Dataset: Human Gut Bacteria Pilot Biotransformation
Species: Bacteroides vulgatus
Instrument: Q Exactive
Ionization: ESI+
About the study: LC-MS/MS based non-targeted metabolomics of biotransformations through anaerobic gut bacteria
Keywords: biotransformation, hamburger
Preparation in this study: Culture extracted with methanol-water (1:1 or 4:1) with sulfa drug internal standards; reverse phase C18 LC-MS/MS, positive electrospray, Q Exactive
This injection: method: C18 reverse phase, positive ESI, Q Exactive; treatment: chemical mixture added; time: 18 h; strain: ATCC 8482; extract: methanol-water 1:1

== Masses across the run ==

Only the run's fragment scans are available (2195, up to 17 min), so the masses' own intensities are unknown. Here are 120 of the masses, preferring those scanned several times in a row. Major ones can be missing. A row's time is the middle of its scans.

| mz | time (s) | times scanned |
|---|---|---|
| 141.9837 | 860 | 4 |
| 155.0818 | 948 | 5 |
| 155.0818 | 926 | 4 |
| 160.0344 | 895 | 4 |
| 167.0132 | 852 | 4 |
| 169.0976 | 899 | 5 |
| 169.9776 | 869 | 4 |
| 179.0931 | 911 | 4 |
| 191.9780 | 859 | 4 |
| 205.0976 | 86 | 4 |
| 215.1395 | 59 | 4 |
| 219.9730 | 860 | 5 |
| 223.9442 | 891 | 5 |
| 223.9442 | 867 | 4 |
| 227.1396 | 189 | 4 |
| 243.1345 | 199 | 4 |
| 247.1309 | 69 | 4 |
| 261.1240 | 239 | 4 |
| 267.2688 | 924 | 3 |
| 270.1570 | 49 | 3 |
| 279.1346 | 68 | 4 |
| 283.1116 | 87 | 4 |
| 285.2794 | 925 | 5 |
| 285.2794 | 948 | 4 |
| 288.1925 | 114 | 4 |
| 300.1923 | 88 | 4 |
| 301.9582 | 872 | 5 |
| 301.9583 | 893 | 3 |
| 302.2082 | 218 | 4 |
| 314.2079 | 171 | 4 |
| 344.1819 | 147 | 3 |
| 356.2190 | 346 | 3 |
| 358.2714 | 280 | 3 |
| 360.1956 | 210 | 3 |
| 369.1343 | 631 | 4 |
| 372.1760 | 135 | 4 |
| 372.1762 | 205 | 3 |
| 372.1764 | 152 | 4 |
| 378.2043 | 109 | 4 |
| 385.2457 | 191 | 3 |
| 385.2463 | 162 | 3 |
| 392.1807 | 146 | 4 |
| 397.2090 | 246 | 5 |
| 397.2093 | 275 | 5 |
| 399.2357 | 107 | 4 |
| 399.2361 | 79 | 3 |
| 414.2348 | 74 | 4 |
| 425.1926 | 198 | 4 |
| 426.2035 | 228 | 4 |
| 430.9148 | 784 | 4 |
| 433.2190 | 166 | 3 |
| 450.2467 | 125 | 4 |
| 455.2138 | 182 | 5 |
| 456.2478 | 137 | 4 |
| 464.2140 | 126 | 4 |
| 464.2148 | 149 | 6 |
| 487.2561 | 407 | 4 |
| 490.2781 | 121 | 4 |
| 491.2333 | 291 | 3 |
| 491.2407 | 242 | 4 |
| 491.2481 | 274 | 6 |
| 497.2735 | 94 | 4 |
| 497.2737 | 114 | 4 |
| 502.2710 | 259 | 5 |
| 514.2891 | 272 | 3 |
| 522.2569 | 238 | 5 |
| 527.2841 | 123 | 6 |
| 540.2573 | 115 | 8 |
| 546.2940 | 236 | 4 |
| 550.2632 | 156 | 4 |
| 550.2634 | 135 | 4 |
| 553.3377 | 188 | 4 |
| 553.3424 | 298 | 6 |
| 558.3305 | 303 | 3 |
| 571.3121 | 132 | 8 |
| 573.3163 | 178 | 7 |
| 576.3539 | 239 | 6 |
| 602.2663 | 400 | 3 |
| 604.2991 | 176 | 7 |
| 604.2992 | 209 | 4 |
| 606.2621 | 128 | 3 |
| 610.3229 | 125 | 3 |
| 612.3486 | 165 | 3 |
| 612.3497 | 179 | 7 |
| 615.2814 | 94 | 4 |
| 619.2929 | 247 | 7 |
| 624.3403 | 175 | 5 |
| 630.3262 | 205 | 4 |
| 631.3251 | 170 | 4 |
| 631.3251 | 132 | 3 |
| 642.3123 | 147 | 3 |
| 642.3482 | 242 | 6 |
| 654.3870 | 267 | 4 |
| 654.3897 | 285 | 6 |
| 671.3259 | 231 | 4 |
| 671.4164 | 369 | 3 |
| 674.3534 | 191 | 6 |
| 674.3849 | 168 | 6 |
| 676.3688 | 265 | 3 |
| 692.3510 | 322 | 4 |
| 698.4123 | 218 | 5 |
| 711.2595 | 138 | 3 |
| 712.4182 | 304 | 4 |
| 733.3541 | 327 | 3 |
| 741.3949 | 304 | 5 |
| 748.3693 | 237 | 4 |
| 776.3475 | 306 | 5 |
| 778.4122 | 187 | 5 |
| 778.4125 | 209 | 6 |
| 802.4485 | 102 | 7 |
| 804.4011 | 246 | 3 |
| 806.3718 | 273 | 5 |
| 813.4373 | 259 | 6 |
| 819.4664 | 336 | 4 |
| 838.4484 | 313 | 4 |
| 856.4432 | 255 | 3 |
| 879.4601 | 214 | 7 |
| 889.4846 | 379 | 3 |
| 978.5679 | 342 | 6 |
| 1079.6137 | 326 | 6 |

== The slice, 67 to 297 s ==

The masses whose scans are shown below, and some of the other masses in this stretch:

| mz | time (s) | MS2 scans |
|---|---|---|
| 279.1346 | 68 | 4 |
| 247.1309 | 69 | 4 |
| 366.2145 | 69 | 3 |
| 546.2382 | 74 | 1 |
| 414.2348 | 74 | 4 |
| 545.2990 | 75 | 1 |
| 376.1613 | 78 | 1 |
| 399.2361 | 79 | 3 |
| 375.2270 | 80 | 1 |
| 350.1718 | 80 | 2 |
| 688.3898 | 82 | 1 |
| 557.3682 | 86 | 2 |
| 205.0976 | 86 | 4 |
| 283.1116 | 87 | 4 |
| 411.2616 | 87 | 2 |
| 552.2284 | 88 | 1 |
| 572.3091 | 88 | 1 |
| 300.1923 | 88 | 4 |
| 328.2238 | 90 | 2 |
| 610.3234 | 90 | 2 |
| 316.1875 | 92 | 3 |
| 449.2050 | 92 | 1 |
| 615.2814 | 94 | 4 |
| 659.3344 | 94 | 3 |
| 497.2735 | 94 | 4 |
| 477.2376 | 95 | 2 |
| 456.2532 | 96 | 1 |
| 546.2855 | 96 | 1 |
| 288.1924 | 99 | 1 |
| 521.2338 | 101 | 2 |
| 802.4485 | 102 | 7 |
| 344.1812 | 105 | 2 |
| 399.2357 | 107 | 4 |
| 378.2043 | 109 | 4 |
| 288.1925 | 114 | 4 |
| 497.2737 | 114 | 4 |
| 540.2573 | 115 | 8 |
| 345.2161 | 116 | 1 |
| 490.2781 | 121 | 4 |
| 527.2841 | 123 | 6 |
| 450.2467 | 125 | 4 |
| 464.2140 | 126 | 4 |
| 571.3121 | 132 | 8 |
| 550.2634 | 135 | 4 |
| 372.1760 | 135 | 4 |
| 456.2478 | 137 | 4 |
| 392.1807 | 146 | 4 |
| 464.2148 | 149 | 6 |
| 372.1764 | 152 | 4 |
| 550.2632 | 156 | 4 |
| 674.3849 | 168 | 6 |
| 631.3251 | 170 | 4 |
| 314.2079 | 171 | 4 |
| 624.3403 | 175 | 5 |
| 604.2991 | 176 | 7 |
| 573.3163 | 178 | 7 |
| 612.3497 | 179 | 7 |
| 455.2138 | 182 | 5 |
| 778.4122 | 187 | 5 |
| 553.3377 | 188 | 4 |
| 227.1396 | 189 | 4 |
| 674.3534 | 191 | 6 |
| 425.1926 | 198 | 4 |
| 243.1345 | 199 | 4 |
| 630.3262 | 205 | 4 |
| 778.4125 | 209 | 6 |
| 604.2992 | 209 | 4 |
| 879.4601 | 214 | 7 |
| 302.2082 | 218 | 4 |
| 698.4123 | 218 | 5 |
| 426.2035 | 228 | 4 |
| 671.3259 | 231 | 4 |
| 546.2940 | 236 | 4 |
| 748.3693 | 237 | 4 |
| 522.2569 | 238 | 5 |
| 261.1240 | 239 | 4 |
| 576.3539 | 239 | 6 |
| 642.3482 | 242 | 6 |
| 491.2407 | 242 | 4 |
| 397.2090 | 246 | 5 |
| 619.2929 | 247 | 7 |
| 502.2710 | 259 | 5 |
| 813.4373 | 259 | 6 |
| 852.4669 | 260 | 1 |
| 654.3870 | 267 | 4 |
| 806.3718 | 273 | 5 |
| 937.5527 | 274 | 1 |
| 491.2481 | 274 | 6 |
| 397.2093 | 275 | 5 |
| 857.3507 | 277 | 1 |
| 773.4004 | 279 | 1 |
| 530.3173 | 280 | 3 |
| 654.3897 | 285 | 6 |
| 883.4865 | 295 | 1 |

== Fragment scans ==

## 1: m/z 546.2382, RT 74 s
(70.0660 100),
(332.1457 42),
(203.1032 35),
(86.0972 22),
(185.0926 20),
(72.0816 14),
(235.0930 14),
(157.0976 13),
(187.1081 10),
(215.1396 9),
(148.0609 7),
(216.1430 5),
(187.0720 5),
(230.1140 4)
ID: By mass alone: 157.0976 C7H13N2O2+, 148.0609 C5H10NO4+, 86.0972 C5H12N+. Possible markers: 86.0972 (leucine or isoleucine immonium). No confident formula. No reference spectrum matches.

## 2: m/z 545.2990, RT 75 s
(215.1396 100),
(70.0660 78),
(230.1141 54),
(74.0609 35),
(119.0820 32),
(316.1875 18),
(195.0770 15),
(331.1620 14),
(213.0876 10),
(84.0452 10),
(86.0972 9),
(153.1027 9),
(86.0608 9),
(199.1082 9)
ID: By mass alone: 153.1027 C8H13N2O+, 119.0820 C4H11N2O2+, 86.0972 C5H12N+, 86.0608 C4H8NO+, 84.0452 C4H6NO+. No confident formula. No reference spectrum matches.

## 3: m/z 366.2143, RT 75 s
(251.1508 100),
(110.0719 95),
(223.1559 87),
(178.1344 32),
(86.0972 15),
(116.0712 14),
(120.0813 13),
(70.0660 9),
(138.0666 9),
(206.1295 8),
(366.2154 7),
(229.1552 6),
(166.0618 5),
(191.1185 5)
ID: C17H28N5O4+; most likely C17H27N5O4 as [M+H]+. No structure assigned. Confidence 0.99. Class: Carboxylic acids and derivatives.
Possible structures for C17H27N5O4 [M+H]+ (probability):
- CCC(C)C(NC(=O)C(N)Cc1cnc[nH]1)C(=O)N1CCCC1C(=O)O 0.17
- CC(C)CC(NC(=O)C(N)Cc1cnc[nH]1)C(=O)N1CCCC1C(=O)O 0.16
- none of these 0.67
Peak formulas, by exact mass:
- 366.2154 C17H28N5O4+ precursor
- 251.1508 C12H19N4O2+
- 229.1552 C11H21N2O3+
- 223.1559 C11H19N4O+
- 206.1295 C11H16N3O+
- 191.1185 C11H15N2O+
- 178.1344 C10H16N3+
- 166.0618 C7H8N3O2+
- 138.0666 C6H8N3O+
- 120.0813 C8H10N+
- 116.0712 C5H10NO2+
- 110.0719 C5H8N3+
- 86.0972 C5H12N+
- 70.0660 C4H8N+

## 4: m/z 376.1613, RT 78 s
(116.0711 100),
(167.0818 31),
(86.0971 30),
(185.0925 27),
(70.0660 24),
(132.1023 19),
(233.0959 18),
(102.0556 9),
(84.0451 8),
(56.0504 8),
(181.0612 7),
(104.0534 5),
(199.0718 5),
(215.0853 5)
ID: Tentative composition C16H26NO9+. This spectrum alone may not be enough to confirm it. Confidence 0.58.

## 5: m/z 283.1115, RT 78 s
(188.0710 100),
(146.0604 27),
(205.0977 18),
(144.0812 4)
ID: Tentative formulas, best first: C13H19N2O3S+, score 0.78. Top candidate: [M+H]+ of C13H18N2O3S. Under C13H19N2O3S+: assigned product ions: 205.0977 C11H13N2O2+, 188.0710 C11H10NO2+, 146.0604 C9H8NO+, 144.0812 C10H10N+. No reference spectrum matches.

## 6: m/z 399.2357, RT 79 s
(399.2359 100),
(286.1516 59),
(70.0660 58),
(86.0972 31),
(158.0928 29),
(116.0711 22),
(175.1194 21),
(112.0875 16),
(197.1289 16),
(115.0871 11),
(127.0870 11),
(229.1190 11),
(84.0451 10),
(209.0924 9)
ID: Likely magnesium adduct ion: MgC18H35N2O6+. Confidence 0.51.

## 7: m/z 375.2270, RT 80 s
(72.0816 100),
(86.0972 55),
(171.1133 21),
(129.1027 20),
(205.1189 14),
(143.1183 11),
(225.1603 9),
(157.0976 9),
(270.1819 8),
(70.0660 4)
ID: By mass alone: 171.1133 C8H15N2O2+, 157.0976 C7H13N2O2+, 143.1183 C7H15N2O+, 129.1027 C6H13N2O+, 86.0972 C5H12N+. Possible markers: 86.0972 (leucine or isoleucine immonium). No confident formula. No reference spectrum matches.

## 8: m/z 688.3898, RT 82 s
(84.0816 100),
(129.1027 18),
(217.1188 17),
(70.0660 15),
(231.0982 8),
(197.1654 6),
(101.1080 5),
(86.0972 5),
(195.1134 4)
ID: C30H54N7O11+; most likely C30H53N7O11 as [M+H]+. No structure assigned. Confidence 0.87. Class: Polypeptides.
Peak formulas, by exact mass:
- 231.0982 C9H15N2O5+
- 217.1188 C9H17N2O4+
- 197.1654 C11H21N2O+
- 195.1134 C10H15N2O2+
- 129.1027 C6H13N2O+
- 101.1080 C5H13N2+
- 86.0972 C5H12N+
- 84.0816 C5H10N+
- 70.0660 C4H8N+

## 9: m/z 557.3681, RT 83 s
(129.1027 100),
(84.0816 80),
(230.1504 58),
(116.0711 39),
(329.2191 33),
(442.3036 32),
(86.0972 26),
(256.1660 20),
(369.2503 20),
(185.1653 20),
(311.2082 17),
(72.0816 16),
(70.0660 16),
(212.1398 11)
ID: Tentatively CCC(C)C(NC(=O)C(NC(=O)C(CCCCN)NC(=O)C(N)C(C)O)C(C)C)C(=O)N1CCCC1C(=O)O or a related isomer (C26H48N6O7, [M+H]+). Confidence 0.51.
Possible structures for C26H48N6O7 [M+H]+ (probability):
- CCC(C)C(NC(=O)C(NC(=O)C(CCCCN)NC(=O)C(N)C(C)O)C(C)C)C(=O)N1CCCC1C(=O)O 0.14
- none of these 0.86
Peak formulas, by exact mass:
- 442.3036 C21H40N5O5+
- 369.2503 C18H33N4O4+
- 329.2191 C15H29N4O4+
- 256.1660 C12H22N3O3+
- 230.1504 C10H20N3O3+
- 212.1398 C10H18N3O2+
- 185.1653 C10H21N2O+
- 129.1027 C6H13N2O+
- 116.0711 C5H10NO2+
- 86.0972 C5H12N+
- 84.0816 C5H10N+
- 72.0816 C4H10N+
- 70.0660 C4H8N+

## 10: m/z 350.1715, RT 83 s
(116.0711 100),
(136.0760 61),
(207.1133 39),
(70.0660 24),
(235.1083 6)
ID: [M+H]+ of C17H23N3O5; probably Ala-Tyr-Pro, CC(N)C(=O)NC(Cc1ccc(O)cc1)C(=O)N1CCCC1C(=O)O or a near isomer. Confidence 0.72. Class: Carboxylic acids and derivatives.
Peak formulas, by exact mass:
- 235.1083 C12H15N2O3+
- 207.1133 C11H15N2O2+
- 136.0760 C8H10NO+
- 116.0711 C5H10NO2+
- 70.0660 C4H8N+

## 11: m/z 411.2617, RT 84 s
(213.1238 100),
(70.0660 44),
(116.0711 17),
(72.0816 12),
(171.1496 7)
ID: [M+H]+ of C20H34N4O5; probably CC(C)C(N)C(=O)NC(C(=O)N1CCCC1C(=O)N1CCCC1C(=O)O)C(C)C or a near isomer. Confidence 0.76. Class: Polypeptides.
Peak formulas, by exact mass:
- 213.1238 C10H17N2O3+
- 171.1496 C9H19N2O+
- 116.0711 C5H10NO2+
- 72.0816 C4H10N+
- 70.0660 C4H8N+

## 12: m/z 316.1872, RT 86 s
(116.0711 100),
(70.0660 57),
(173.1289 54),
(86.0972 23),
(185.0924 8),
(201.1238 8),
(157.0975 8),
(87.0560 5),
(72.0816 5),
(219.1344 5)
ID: C14H26N3O5+; most likely C14H25N3O5 as [M+H]+. No structure assigned. Confidence 0.97. Class: Carboxylic acids and derivatives.
Possible structures for C14H25N3O5 [M+H]+ (probability):
- Ser-Ile-Pro, CCC(C)C(NC(=O)C(N)CO)C(=O)N1CCCC1C(=O)O 0.17
- Ser-Leu-Pro, CC(C)CC(NC(=O)C(N)CO)C(=O)N1CCCC1C(=O)O 0.05
- Ile-Ser-Pro, CCC(C)C(N)C(=O)NC(CO)C(=O)N1CCCC1C(=O)O 0.05
- none of these 0.73
Peak formulas, by exact mass:
- 219.1344 C9H19N2O4+
- 201.1238 C9H17N2O3+
- 185.0924 C8H13N2O3+
- 173.1289 C8H17N2O2+
- 157.0975 C7H13N2O2+
- 116.0711 C5H10NO2+
- 87.0560 C3H7N2O+
- 86.0972 C5H12N+
- 72.0816 C4H10N+
- 70.0660 C4H8N+

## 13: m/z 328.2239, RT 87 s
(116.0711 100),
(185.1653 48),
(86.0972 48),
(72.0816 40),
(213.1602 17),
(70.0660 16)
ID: C16H30N3O4+; most likely C16H29N3O4 as [M+H]+. No structure assigned. Confidence 0.99. Class: Carboxylic acids and derivatives.
Possible structures for C16H29N3O4 [M+H]+ (probability):
- Ile-Val-Pro, CCC(C)C(N)C(=O)NC(C(=O)N1CCCC1C(=O)O)C(C)C 0.10
- Val-Ile-Pro, CCC(C)C(NC(=O)C(N)C(C)C)C(=O)N1CCCC1C(=O)O 0.08
- Leu-Val-Pro, CC(C)CC(N)C(=O)NC(C(=O)N1CCCC1C(=O)O)C(C)C 0.06
- Val-Leu-Pro, CC(C)CC(NC(=O)C(N)C(C)C)C(=O)N1CCCC1C(=O)O 0.04
- none of these 0.72
Peak formulas, by exact mass:
- 213.1602 C11H21N2O2+
- 185.1653 C10H21N2O+
- 116.0711 C5H10NO2+
- 86.0972 C5H12N+
- 72.0816 C4H10N+
- 70.0660 C4H8N+

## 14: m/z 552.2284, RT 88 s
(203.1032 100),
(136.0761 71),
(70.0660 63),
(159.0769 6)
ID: By mass alone: 159.0769 C6H11N2O3+, 136.0761 C8H10NO+. Possible markers: 136.0761 (tyrosine immonium). No confident formula. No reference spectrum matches.

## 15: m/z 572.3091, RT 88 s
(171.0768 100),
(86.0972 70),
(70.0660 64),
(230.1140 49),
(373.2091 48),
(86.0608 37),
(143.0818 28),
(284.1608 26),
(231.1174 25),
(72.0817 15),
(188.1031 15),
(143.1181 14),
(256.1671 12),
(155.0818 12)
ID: By mass alone: 171.0768 C7H11N2O3+, 155.0818 C7H11N2O2+, 143.1181 C7H15N2O+, 143.0818 C6H11N2O2+, 86.0972 C5H12N+, 86.0608 C4H8NO+. Possible markers: 86.0972 (leucine or isoleucine immonium). No confident formula. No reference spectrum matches.

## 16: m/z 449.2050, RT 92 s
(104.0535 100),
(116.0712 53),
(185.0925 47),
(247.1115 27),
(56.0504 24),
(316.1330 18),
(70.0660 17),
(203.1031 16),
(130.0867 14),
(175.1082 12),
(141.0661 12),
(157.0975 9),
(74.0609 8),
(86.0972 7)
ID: By mass alone: 157.0975 C7H13N2O2+, 141.0661 C6H9N2O2+, 130.0867 C6H12NO2+, 116.0712 C5H10NO2+, 86.0972 C5H12N+. No confident formula. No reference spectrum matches.

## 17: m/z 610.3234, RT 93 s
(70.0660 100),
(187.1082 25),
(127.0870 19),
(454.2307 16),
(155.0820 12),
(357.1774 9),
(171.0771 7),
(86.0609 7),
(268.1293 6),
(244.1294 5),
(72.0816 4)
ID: Tentative composition C27H44N7O9+. Confidence 0.72. Class: Polypeptides.
Peak formulas, by exact mass:
- 454.2307 C20H32N5O7+
- 357.1774 C15H25N4O6+
- 268.1293 C12H18N3O4+
- 244.1294 C10H18N3O4+
- 187.1082 C8H15N2O3+
- 171.0771 C7H11N2O3+
- 155.0820 C7H11N2O2+
- 127.0870 C6H11N2O+
- 86.0609 C4H8NO+
- 72.0816 C4H10N+
- 70.0660 C4H8N+

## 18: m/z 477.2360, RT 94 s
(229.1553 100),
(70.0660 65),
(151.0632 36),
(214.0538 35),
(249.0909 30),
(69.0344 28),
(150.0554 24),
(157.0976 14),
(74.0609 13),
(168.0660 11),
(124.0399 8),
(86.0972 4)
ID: By mass alone: 168.0660 C8H10NO3+, 157.0976 C7H13N2O2+, 124.0399 C6H6NO2+. No confident formula. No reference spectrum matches.

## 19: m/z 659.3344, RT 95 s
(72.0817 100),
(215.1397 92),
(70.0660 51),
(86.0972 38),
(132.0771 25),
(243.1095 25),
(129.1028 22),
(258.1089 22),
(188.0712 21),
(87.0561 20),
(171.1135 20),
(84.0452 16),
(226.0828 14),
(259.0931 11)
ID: Tentative composition C27H47N8O11+. Confidence 0.69.
Peak formulas, by exact mass:
- 259.0931 C10H15N2O6+
- 258.1089 C10H16N3O5+
- 243.1095 C9H15N4O4+
- 226.0828 C9H12N3O4+
- 215.1397 C10H19N2O3+
- 188.0712 C11H10NO2+
- 171.1135 C8H15N2O2+
- 132.0771 C4H10N3O2+
- 129.1028 C6H13N2O+
- 87.0561 C3H7N2O+
- 86.0972 C5H12N+
- 84.0452 C4H6NO+
- 72.0817 C4H10N+
- 70.0660 C4H8N+

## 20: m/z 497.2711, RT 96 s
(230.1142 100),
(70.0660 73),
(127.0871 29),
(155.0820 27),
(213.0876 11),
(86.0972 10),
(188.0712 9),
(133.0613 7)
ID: Tentatively CCC(C)C(NC(=O)C1CCCN1C(=O)CN)C(=O)N1CCCC1C(=O)NC(CC(N)=O)C(=O)O or a related isomer (C22H36N6O7, [M+H]+). Confidence 0.52. Class: Polypeptides.
Possible structures for C22H36N6O7 [M+H]+ (probability):
- CCC(C)C(NC(=O)C1CCCN1C(=O)CN)C(=O)N1CCCC1C(=O)NC(CC(N)=O)C(=O)O 0.20
- CC(C)CC(NC(=O)C1CCCN1C(=O)CN)C(=O)N1CCCC1C(=O)NC(CC(N)=O)C(=O)O (in silico) 0.06
- none of these 0.74
Peak formulas, by exact mass:
- 230.1142 C9H16N3O4+
- 213.0876 C9H13N2O4+
- 188.0712 C11H10NO2+
- 155.0820 C7H11N2O2+
- 133.0613 C4H9N2O3+
- 127.0871 C6H11N2O+
- 86.0972 C5H12N+
- 70.0660 C4H8N+

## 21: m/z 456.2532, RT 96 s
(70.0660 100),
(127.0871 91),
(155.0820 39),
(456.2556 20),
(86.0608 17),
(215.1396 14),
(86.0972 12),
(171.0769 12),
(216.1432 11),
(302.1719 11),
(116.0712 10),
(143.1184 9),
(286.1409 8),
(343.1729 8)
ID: By mass alone: 171.0769 C7H11N2O3+, 155.0820 C7H11N2O2+, 143.1184 C7H15N2O+, 127.0871 C6H11N2O+, 116.0712 C5H10NO2+, 86.0972 C5H12N+, 86.0608 C4H8NO+. No confident formula. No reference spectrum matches.

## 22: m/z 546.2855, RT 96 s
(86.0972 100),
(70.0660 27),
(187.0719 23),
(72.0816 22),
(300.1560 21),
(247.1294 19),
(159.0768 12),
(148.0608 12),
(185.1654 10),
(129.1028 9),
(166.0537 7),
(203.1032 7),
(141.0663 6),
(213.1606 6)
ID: By mass alone: 159.0768 C6H11N2O3+, 148.0608 C5H10NO4+, 141.0663 C6H9N2O2+, 129.1028 C6H13N2O+, 86.0972 C5H12N+. Possible markers: 86.0972 (leucine or isoleucine immonium). Tentative formulas, best first: C25H44N3O8S+, score 0.24. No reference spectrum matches.

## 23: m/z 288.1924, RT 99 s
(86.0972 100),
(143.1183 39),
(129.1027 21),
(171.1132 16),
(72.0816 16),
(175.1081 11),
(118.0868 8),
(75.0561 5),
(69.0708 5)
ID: Tentatively Ile-Gly-Val, CCC(C)C(N)C(=O)NCC(=O)NC(C(=O)O)C(C)C or a related isomer (C13H25N3O4, [M+H]+). Confidence 0.57. Class: Polypeptides.
Peak formulas, by exact mass:
- 175.1081 C7H15N2O3+
- 171.1132 C8H15N2O2+
- 143.1183 C7H15N2O+
- 129.1027 C6H13N2O+
- 118.0868 C5H12NO2+
- 86.0972 C5H12N+
- 75.0561 C2H7N2O+
- 72.0816 C4H10N+
- 69.0708 C5H9+

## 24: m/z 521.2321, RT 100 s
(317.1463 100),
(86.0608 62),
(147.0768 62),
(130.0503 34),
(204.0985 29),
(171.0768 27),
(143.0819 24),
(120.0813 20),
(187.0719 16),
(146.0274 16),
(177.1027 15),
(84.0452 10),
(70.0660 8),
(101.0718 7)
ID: By mass alone: 171.0768 C7H11N2O3+, 147.0768 C5H11N2O3+, 143.0819 C6H11N2O2+, 130.0503 C5H8NO3+, 120.0813 C8H10N+, 101.0718 C4H9N2O+, 86.0608 C4H8NO+, 84.0452 C4H6NO+. Possible markers: 120.0813 (phenylalanine immonium). No confident formula. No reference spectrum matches.

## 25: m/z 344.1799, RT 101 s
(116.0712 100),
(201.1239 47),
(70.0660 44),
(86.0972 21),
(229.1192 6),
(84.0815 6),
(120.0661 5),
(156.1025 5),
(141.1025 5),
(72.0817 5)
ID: By mass alone: 156.1025 C8H14NO2+, 120.0661 C4H10NO3+, 116.0712 C5H10NO2+, 86.0972 C5H12N+, 84.0815 C5H10N+. Possible markers: 86.0972 (leucine or isoleucine immonium). No confident formula. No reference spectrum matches.

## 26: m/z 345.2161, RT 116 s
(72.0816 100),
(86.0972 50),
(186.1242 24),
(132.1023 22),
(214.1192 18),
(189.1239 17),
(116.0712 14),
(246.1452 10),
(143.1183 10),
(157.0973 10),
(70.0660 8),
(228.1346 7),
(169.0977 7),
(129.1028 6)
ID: By mass alone: 169.0977 C8H13N2O2+, 157.0973 C7H13N2O2+, 143.1183 C7H15N2O+, 132.1023 C6H14NO2+, 129.1028 C6H13N2O+, 116.0712 C5H10NO2+, 86.0972 C5H12N+. Possible markers: 86.0972 (leucine or isoleucine immonium). No confident formula. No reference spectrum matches.

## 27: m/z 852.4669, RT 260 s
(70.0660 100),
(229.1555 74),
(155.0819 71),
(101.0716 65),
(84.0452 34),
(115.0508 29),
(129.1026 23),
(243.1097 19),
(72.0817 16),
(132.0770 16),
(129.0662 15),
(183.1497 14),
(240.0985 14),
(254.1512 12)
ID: By mass alone: 155.0819 C7H11N2O2+, 129.1026 C6H13N2O+, 129.0662 C5H9N2O2+, 115.0508 C4H7N2O2+, 101.0716 C4H9N2O+, 84.0452 C4H6NO+. Possible markers: 84.0452 (glutamate or glutamine fragment). No confident formula. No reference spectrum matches.

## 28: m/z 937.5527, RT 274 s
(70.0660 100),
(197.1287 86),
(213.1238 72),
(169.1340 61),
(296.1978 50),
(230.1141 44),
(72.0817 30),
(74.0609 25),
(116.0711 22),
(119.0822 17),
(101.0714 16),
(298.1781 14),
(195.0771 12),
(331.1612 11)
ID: By mass alone: 169.1340 C9H17N2O+, 119.0822 C4H11N2O2+, 116.0711 C5H10NO2+, 101.0714 C4H9N2O+. No confident formula. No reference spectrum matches.

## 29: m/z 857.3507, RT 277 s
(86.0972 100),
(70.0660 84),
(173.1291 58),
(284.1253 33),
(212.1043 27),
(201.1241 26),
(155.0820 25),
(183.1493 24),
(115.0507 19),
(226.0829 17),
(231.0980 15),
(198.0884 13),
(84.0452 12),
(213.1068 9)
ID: By mass alone: 173.1291 C8H17N2O2+, 155.0820 C7H11N2O2+, 115.0507 C4H7N2O2+, 86.0972 C5H12N+, 84.0452 C4H6NO+. Possible markers: 86.0972 (leucine or isoleucine immonium). No confident formula. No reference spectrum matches.

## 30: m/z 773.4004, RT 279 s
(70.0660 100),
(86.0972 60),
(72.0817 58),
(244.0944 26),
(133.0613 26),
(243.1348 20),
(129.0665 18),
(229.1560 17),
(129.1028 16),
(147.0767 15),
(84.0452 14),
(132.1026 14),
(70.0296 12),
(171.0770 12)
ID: By mass alone: 171.0770 C7H11N2O3+, 147.0767 C5H11N2O3+, 132.1026 C6H14NO2+, 129.1028 C6H13N2O+, 129.0665 C5H9N2O2+, 86.0972 C5H12N+. Possible markers: 86.0972 (leucine or isoleucine immonium). No confident formula. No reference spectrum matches.

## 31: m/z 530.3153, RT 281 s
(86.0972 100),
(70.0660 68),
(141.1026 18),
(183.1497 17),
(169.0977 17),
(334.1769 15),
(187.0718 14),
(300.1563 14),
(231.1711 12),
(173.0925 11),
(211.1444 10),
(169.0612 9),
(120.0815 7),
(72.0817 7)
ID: By mass alone: 173.0925 C7H13N2O3+, 169.0977 C8H13N2O2+, 169.0612 C7H9N2O3+, 141.1026 C7H13N2O+, 120.0815 C8H10N+, 86.0972 C5H12N+. Possible markers: 86.0972 (leucine or isoleucine immonium). No confident formula. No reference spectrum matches.

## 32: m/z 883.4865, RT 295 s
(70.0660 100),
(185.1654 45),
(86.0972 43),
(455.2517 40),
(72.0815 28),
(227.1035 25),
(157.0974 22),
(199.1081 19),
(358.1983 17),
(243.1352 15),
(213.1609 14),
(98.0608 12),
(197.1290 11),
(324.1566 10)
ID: By mass alone: 157.0974 C7H13N2O2+, 98.0608 C5H8NO+, 86.0972 C5H12N+, 72.0815 C4H10N+. Possible markers: 86.0972 (leucine or isoleucine immonium). No confident formula. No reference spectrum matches.

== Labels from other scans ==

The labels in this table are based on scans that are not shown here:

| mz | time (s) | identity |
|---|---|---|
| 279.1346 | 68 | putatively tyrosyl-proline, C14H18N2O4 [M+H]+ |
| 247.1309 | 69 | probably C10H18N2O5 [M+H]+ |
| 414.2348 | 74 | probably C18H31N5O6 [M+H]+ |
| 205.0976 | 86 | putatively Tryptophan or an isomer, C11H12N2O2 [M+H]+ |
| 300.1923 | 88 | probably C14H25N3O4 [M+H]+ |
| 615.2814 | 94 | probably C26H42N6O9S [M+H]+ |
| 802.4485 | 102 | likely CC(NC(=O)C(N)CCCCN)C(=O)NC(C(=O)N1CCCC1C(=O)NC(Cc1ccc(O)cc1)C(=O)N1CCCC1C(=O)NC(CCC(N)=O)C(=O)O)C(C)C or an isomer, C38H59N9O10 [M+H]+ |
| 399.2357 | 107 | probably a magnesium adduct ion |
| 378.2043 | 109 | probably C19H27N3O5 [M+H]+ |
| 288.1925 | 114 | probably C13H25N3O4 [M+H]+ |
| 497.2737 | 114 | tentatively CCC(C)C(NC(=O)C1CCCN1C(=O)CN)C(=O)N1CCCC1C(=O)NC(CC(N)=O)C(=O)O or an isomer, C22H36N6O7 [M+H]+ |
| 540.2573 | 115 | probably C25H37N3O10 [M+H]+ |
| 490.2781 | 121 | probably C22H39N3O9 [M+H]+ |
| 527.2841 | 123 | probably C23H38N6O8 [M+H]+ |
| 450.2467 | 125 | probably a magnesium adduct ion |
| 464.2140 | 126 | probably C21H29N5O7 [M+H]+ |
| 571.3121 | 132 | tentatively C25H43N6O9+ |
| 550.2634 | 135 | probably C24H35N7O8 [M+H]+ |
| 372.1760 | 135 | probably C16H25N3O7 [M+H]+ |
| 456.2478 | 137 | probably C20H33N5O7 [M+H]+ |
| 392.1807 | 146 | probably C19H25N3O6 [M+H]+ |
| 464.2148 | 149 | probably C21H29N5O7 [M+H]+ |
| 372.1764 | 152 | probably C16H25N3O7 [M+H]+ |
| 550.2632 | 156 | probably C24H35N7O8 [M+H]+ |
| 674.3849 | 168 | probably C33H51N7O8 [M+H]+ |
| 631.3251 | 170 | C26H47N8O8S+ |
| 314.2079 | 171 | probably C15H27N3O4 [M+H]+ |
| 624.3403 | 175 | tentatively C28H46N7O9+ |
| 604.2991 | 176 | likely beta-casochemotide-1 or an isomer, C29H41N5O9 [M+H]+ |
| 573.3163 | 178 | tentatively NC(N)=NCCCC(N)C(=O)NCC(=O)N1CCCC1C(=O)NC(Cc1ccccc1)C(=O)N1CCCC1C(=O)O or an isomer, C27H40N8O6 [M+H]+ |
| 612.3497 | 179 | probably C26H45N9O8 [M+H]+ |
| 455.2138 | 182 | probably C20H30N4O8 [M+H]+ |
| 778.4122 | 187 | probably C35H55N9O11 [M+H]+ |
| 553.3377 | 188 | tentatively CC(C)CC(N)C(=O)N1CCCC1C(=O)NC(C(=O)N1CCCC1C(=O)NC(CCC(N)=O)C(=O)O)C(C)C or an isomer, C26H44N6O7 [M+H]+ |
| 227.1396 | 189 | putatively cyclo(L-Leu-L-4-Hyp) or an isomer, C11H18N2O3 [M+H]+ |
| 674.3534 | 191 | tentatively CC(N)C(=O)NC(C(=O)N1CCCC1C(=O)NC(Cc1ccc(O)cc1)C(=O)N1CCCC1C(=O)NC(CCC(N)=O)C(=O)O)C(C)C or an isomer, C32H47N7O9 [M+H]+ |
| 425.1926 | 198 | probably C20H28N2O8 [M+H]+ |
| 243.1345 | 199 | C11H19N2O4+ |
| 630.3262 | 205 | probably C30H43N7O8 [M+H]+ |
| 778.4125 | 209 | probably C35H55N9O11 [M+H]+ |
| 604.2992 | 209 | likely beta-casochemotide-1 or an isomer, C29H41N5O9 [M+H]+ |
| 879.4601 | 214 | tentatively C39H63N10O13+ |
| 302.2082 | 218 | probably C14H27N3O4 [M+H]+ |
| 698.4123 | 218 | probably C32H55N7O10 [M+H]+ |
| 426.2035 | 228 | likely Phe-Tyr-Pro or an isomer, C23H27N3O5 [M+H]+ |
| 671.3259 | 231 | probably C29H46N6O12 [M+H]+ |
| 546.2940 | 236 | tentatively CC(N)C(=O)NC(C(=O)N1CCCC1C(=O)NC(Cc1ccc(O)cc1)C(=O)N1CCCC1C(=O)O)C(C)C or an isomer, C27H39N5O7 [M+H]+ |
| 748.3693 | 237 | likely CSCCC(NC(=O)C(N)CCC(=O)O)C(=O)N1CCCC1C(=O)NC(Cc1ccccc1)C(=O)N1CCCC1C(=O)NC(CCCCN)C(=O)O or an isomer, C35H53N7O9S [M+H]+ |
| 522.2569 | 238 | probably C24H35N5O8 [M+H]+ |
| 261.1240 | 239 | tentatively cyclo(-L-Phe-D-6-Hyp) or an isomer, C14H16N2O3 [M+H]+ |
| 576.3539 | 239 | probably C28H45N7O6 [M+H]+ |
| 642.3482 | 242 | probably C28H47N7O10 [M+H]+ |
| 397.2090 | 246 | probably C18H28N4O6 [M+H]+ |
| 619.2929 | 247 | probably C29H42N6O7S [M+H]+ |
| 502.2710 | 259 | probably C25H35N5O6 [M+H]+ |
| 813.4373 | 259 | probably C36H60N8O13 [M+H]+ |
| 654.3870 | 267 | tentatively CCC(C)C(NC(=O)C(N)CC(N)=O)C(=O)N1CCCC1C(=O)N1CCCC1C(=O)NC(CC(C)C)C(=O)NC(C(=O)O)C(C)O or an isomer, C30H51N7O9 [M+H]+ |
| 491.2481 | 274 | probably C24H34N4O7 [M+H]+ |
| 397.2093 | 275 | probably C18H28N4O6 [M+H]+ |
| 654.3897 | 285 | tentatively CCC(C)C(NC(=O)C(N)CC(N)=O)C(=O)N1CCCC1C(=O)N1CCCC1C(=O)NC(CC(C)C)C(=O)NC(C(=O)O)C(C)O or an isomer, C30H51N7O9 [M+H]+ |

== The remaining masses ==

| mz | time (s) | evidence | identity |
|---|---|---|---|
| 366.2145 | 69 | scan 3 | probably C17H27N5O4 [M+H]+ |
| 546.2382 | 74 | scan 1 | unknown |
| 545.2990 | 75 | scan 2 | unknown |
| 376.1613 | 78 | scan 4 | tentatively C16H26NO9+ |
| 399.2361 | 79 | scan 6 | probably a magnesium adduct ion |
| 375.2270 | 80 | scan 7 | unknown |
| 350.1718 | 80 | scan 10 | likely Ala-Tyr-Pro or an isomer, C17H23N3O5 [M+H]+ |
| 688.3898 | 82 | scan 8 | probably C30H53N7O11 [M+H]+ |
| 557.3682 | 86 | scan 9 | tentatively CCC(C)C(NC(=O)C(NC(=O)C(CCCCN)NC(=O)C(N)C(C)O)C(C)C)C(=O)N1CCCC1C(=O)O or an isomer, C26H48N6O7 [M+H]+ |
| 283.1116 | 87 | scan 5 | unknown |
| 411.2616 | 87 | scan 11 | likely CC(C)C(N)C(=O)NC(C(=O)N1CCCC1C(=O)N1CCCC1C(=O)O)C(C)C or an isomer, C20H34N4O5 [M+H]+ |
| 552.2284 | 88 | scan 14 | unknown |
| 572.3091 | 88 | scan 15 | unknown |
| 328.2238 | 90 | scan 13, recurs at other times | probably C16H29N3O4 [M+H]+ (perhaps background, or a peak's tail) |
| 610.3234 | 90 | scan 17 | tentatively C27H44N7O9+ |
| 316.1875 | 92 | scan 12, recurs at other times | probably C14H25N3O5 [M+H]+ (perhaps background, or a peak's tail) |
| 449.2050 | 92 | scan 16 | unknown |
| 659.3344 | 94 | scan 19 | tentatively C27H47N8O11+ |
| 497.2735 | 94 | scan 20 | tentatively CCC(C)C(NC(=O)C1CCCN1C(=O)CN)C(=O)N1CCCC1C(=O)NC(CC(N)=O)C(=O)O or an isomer, C22H36N6O7 [M+H]+ |
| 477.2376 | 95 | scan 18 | unknown |
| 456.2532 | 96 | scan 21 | unknown |
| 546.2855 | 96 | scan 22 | unknown |
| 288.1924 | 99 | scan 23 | tentatively Ile-Gly-Val or an isomer, C13H25N3O4 [M+H]+ |
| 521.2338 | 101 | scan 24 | unknown |
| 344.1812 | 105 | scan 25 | unknown |
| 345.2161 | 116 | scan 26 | unknown |
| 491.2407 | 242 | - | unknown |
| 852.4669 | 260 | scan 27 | unknown |
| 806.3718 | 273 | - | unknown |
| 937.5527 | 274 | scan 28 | unknown |
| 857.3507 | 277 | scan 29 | unknown |
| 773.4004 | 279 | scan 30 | unknown |
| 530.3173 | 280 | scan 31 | unknown |
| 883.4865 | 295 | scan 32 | unknown |